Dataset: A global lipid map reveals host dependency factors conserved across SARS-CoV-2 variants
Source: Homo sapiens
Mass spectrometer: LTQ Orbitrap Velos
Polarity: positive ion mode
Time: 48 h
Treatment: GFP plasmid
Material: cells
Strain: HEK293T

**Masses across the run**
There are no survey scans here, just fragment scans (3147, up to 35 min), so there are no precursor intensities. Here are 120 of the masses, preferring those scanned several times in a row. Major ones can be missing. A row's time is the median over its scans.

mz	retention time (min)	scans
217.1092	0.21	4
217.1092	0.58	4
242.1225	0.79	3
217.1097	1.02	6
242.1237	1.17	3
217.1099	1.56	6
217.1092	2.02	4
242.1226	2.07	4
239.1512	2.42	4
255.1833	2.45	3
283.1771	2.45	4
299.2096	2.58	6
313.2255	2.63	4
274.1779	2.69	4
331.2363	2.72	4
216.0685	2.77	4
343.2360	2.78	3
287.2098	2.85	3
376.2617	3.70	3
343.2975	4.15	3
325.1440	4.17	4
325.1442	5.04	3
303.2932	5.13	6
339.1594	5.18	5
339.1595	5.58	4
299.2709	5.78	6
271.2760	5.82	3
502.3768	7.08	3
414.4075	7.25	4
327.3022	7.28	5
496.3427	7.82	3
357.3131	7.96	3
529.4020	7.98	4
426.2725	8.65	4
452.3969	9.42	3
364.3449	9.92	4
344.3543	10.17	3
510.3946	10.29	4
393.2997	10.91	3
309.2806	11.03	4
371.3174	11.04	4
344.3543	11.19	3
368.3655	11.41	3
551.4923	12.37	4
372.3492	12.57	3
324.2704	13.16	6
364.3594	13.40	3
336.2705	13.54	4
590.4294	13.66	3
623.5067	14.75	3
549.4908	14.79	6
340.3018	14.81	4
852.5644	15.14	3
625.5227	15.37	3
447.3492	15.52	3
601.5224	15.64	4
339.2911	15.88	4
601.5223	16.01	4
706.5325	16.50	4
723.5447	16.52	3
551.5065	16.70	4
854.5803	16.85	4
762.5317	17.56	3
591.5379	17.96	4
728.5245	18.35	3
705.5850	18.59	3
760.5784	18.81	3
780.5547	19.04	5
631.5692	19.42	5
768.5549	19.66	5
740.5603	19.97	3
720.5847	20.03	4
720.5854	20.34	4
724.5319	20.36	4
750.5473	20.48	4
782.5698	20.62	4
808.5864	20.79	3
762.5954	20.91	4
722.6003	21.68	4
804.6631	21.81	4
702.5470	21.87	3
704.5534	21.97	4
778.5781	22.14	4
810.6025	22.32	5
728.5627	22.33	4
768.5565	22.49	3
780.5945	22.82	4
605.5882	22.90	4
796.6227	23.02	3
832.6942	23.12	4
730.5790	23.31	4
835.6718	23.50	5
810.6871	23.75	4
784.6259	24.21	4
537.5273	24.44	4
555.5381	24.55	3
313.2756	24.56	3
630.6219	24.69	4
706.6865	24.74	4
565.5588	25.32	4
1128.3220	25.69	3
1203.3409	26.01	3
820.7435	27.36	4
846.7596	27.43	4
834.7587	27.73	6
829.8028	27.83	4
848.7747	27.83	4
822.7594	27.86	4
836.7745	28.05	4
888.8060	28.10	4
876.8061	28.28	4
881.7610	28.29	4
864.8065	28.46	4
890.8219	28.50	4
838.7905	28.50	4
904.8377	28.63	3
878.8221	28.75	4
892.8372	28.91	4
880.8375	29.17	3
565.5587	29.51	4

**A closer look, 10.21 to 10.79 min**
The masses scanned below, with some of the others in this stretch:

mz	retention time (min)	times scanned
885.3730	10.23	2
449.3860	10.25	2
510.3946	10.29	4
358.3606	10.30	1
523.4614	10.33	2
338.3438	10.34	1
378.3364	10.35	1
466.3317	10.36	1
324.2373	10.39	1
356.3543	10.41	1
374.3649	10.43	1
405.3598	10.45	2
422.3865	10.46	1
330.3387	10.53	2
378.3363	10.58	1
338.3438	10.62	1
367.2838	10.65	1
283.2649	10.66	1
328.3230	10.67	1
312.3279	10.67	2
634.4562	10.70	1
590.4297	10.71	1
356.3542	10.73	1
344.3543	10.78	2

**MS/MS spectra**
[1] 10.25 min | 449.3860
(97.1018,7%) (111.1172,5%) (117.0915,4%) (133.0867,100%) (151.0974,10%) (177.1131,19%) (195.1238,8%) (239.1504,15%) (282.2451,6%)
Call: Likely formula C25H52O6 ([M+H]+, ion C25H53O6+). Confidence 0.97.
Peak formulas, by exact mass:
97.1018 C7H13+
111.1172 C8H15+
151.0974 C6H15O4+
195.1238 C8H19O5+
239.1504 C10H23O6+
Structure candidates for C25H52O6 [M+H]+, most likely first:
CCCCCCCCCCCCCCCOCCOCCOCCOCCOCCO, p=47%
CC(C)CCCC(C)CCCC(C)CCOCCOCCOCCOCCOCCO, p=8%
other, p=45%

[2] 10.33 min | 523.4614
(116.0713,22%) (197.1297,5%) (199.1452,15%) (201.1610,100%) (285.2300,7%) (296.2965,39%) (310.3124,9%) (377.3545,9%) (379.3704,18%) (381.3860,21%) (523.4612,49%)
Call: Ranked ion formulas (unconfirmed): C30H59N4O3+ 0.59. If right, neutral C30H58N4O3, [M+H]+. If C30H59N4O3+: assigned product ions: 381.3860 C24H49N2O+, 379.3704 C24H47N2O+, 377.3545 C24H45N2O+, 310.3124 C20H40NO+, 296.2965 C19H38NO+, 285.2300 C14H29N4O2+, 201.1610 C10H21N2O2+, 199.1452 C10H19N2O2+, 197.1297 C10H17N2O2+, 116.0713 C5H10NO2+. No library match.

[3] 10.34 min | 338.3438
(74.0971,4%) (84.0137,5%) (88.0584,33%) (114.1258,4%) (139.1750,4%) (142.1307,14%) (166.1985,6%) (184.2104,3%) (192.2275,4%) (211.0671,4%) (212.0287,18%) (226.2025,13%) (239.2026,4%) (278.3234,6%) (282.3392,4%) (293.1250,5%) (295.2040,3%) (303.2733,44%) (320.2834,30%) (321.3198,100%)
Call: Tentative composition C22H44NO+. A better scan would help confirm this. Some main peaks are unassigned, so the spectrum may be mixed.

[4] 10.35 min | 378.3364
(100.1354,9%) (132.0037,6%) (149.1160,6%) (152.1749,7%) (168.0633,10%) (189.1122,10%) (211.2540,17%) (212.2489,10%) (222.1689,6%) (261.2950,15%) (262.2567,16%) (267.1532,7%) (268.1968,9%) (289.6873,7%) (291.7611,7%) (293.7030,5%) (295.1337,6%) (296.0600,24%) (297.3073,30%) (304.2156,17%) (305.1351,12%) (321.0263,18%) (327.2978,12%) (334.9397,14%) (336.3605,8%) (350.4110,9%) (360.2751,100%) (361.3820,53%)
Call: Tentative composition C22H45NNaO2+. This ion alone may not settle the call. Some main peaks are unassigned, so the spectrum may be mixed.

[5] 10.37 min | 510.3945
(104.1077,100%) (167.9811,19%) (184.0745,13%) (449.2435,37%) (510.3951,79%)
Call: Tentatively the lipid LPC O-18:0 (C26H56NO6P, [M+H]+). Confidence 0.68.
Peak formulas, by exact mass:
104.1077 C5H14NO+
184.0745 C5H15NO4P+
510.3951 C26H57NO6P+ (precursor)

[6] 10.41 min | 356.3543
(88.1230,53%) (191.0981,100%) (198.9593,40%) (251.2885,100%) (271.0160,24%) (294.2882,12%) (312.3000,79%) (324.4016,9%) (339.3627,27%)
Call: Tentative composition C22H46NO2+.

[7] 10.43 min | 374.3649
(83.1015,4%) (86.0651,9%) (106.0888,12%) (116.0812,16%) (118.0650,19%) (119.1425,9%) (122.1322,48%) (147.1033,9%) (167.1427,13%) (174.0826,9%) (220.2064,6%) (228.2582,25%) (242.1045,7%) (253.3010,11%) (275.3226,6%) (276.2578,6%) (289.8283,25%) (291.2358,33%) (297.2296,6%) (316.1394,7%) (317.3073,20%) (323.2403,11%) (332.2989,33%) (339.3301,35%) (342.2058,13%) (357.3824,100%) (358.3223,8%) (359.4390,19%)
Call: Tentative composition C22H48NO3+. Some main peaks are unassigned, so the spectrum may be mixed.

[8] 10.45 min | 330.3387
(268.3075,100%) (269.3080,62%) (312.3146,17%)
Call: Composition C20H44NO2+; not identified further. Some main peaks are unassigned, so the spectrum may be mixed.

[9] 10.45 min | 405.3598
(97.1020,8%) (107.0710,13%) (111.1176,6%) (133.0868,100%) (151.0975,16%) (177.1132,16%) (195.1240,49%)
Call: Likely formula C23H48O5 ([M+H]+, ion C23H49O5+). Confidence 0.99. Likely class: Organooxygen compounds.
Peak formulas, by exact mass:
97.1020 C7H13+
107.0710 C4H11O3+
111.1176 C8H15+
151.0975 C6H15O4+
195.1240 C8H19O5+

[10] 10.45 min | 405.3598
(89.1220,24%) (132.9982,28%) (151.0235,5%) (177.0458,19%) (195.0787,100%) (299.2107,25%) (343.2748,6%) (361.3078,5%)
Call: Composition C23H49O5+; not identified further. A better scan would help confirm this.

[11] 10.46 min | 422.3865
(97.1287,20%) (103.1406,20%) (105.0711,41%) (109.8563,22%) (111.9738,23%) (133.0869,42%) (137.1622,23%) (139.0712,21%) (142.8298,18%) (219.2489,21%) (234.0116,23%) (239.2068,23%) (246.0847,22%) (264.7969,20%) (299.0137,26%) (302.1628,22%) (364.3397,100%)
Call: Tentative composition C23H52NO5+. A better scan would help confirm this.

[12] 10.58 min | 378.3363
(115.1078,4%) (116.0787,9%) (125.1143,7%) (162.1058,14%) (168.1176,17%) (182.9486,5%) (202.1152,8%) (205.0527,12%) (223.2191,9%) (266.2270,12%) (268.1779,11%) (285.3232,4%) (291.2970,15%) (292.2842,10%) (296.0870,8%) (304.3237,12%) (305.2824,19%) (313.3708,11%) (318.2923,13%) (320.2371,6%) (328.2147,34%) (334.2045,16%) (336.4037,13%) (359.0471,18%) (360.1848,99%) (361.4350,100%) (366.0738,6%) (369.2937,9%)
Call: Tentative composition C22H45NNaO2+. This ion alone may not settle the call. Some main peaks are unassigned, so the spectrum may be mixed.

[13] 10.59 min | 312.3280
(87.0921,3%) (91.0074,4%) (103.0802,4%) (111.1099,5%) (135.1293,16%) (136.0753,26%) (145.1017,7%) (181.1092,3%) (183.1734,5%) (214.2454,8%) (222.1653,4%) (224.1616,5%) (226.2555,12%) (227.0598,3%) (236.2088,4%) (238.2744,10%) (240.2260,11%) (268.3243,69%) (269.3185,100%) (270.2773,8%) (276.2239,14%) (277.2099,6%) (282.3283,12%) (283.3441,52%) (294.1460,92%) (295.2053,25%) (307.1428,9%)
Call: Tentative composition C20H42NO+. A better scan would help confirm this. Some main peaks are unassigned, so the spectrum may be mixed.

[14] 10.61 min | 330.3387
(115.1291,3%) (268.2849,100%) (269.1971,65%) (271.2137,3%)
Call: Tentative composition C20H44NO2+. Some main peaks are unassigned, so the spectrum may be mixed.

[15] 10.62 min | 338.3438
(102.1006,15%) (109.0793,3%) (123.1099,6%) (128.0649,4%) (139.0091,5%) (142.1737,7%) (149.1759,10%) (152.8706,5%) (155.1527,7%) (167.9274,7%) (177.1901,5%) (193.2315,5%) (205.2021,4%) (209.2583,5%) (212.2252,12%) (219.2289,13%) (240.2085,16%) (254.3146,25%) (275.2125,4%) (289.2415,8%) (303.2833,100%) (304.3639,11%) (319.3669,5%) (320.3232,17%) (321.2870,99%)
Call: Tentative composition C22H44NO+. A better scan would help confirm this. Some main peaks are unassigned, so the spectrum may be mixed.

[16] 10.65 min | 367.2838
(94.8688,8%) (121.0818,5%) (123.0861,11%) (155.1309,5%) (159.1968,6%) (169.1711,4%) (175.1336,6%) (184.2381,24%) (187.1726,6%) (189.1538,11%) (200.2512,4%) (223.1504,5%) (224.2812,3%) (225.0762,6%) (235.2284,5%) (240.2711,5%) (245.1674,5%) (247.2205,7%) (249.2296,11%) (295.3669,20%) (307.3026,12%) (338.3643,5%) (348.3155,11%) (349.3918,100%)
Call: Composition C20H40NaO4+; not identified further. This ion alone may not settle the call. Some main peaks are unassigned, so the spectrum may be mixed.

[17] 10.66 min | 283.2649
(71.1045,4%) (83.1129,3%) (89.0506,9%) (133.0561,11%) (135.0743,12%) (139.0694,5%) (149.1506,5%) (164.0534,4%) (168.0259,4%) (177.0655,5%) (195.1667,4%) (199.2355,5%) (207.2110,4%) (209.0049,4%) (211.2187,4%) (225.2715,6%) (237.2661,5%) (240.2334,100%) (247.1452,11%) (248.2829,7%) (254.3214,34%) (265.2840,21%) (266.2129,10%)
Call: Tentative composition C18H35O2+. A better scan would help confirm this. Some main peaks are unassigned, so the spectrum may be mixed.

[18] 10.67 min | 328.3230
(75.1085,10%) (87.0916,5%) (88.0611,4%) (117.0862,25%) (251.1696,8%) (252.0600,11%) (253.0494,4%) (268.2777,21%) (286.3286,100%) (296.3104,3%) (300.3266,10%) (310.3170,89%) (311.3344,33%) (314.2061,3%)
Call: Tentative composition C20H42NO2+. Some main peaks are unassigned, so the spectrum may be mixed.

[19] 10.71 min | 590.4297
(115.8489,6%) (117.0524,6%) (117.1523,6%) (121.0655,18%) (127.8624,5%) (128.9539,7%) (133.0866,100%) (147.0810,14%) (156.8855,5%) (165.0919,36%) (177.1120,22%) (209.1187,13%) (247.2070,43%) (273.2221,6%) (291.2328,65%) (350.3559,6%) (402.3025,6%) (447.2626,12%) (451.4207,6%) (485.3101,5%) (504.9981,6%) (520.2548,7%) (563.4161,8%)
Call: Tentatively CCCCCCCCCc1ccc(OCCOCCOCCOCCOCCOCCOCCOCCO)cc1 or a related isomer (C31H56O9, [M+NH4]+). Confidence 0.52.
Peak formulas, by exact mass:
121.0655 C8H9O+
147.0810 C10H11O+
165.0919 C10H13O2+
209.1187 C12H17O3+
247.2070 C17H27O+
273.2221 C19H29O+
291.2328 C19H31O2+
447.2626 C22H39O9+ loss of C9H21N
Structure candidates for C31H56O9 [M+NH4]+, most likely first:
CCCCCCCCCc1ccc(OCCOCCOCCOCCOCCOCCOCCOCCO)cc1, p=33%
CCC(C)CCC(CC)c1ccc(OCCOCCOCCOCCOCCOCCOCCOCCO)cc1, p=4%
CCCCCCC(C)(C)c1ccc(OCCOCCOCCOCCOCCOCCOCCOCCO)cc1, p=4%
CCCCC(CCCC)c1ccc(OCCOCCOCCOCCOCCOCCOCCOCCO)cc1, p=3%
other, p=56%

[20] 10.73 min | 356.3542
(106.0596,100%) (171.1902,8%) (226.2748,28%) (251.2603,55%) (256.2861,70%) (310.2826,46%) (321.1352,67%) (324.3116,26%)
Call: Composition C22H46NO2+; not identified further.

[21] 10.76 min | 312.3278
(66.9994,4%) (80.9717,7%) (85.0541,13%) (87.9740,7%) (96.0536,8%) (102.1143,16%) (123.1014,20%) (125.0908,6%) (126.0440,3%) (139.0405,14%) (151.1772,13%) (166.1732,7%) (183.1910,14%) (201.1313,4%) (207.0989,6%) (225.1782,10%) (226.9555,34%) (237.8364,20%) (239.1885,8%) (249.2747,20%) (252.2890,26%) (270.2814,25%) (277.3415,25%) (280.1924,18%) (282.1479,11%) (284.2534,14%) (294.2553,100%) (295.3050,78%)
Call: Tentative composition C20H42NO+. Some main peaks are unassigned, so the spectrum may be mixed.

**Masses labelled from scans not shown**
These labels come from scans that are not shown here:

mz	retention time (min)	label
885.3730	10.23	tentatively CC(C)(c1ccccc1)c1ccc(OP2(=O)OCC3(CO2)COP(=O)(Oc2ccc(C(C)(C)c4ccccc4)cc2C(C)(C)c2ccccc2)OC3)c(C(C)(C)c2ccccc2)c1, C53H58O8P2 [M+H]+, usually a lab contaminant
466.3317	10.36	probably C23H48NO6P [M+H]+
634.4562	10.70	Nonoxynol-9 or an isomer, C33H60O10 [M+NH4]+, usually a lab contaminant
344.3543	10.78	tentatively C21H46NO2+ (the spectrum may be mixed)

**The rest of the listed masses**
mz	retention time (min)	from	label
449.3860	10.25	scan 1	probably C25H52O6 [M+H]+
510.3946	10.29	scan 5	tentatively LPC O-18:0, C26H56NO6P [M+H]+
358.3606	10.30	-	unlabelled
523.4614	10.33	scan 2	unlabelled
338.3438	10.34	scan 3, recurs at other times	tentatively C22H44NO+ (the spectrum may be mixed) (perhaps background, or a peak's tail)
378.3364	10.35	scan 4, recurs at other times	tentatively C22H45NNaO2+ (the spectrum may be mixed) (perhaps background, or a peak's tail)
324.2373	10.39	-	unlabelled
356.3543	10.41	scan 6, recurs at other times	tentatively C22H46NO2+ (perhaps background, or a peak's tail)
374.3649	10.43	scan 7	tentatively C22H48NO3+ (the spectrum may be mixed)
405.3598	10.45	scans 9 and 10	probably C23H48O5 [M+H]+
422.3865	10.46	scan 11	tentatively C23H52NO5+
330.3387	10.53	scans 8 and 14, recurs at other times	probably C20H44NO2+ (the spectrum may be mixed) (perhaps background, or a peak's tail)
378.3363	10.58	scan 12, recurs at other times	tentatively C22H45NNaO2+ (the spectrum may be mixed) (perhaps background, or a peak's tail)
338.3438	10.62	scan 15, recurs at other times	tentatively C22H44NO+ (the spectrum may be mixed) (perhaps background, or a peak's tail)
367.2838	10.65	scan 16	probably C20H40NaO4+ (the spectrum may be mixed)
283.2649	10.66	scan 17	tentatively C18H35O2+ (the spectrum may be mixed)
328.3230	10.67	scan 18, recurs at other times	tentatively C20H42NO2+ (the spectrum may be mixed) (perhaps background, or a peak's tail)
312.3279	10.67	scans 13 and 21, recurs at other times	tentatively C20H42NO+ (the spectrum may be mixed) (perhaps background, or a peak's tail)
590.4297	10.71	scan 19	tentatively CCCCCCCCCc1ccc(OCCOCCOCCOCCOCCOCCOCCOCCO)cc1 or an isomer, C31H56O9 [M+NH4]+, usually a lab contaminant
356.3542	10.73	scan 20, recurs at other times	probably C22H46NO2+ (perhaps background, or a peak's tail)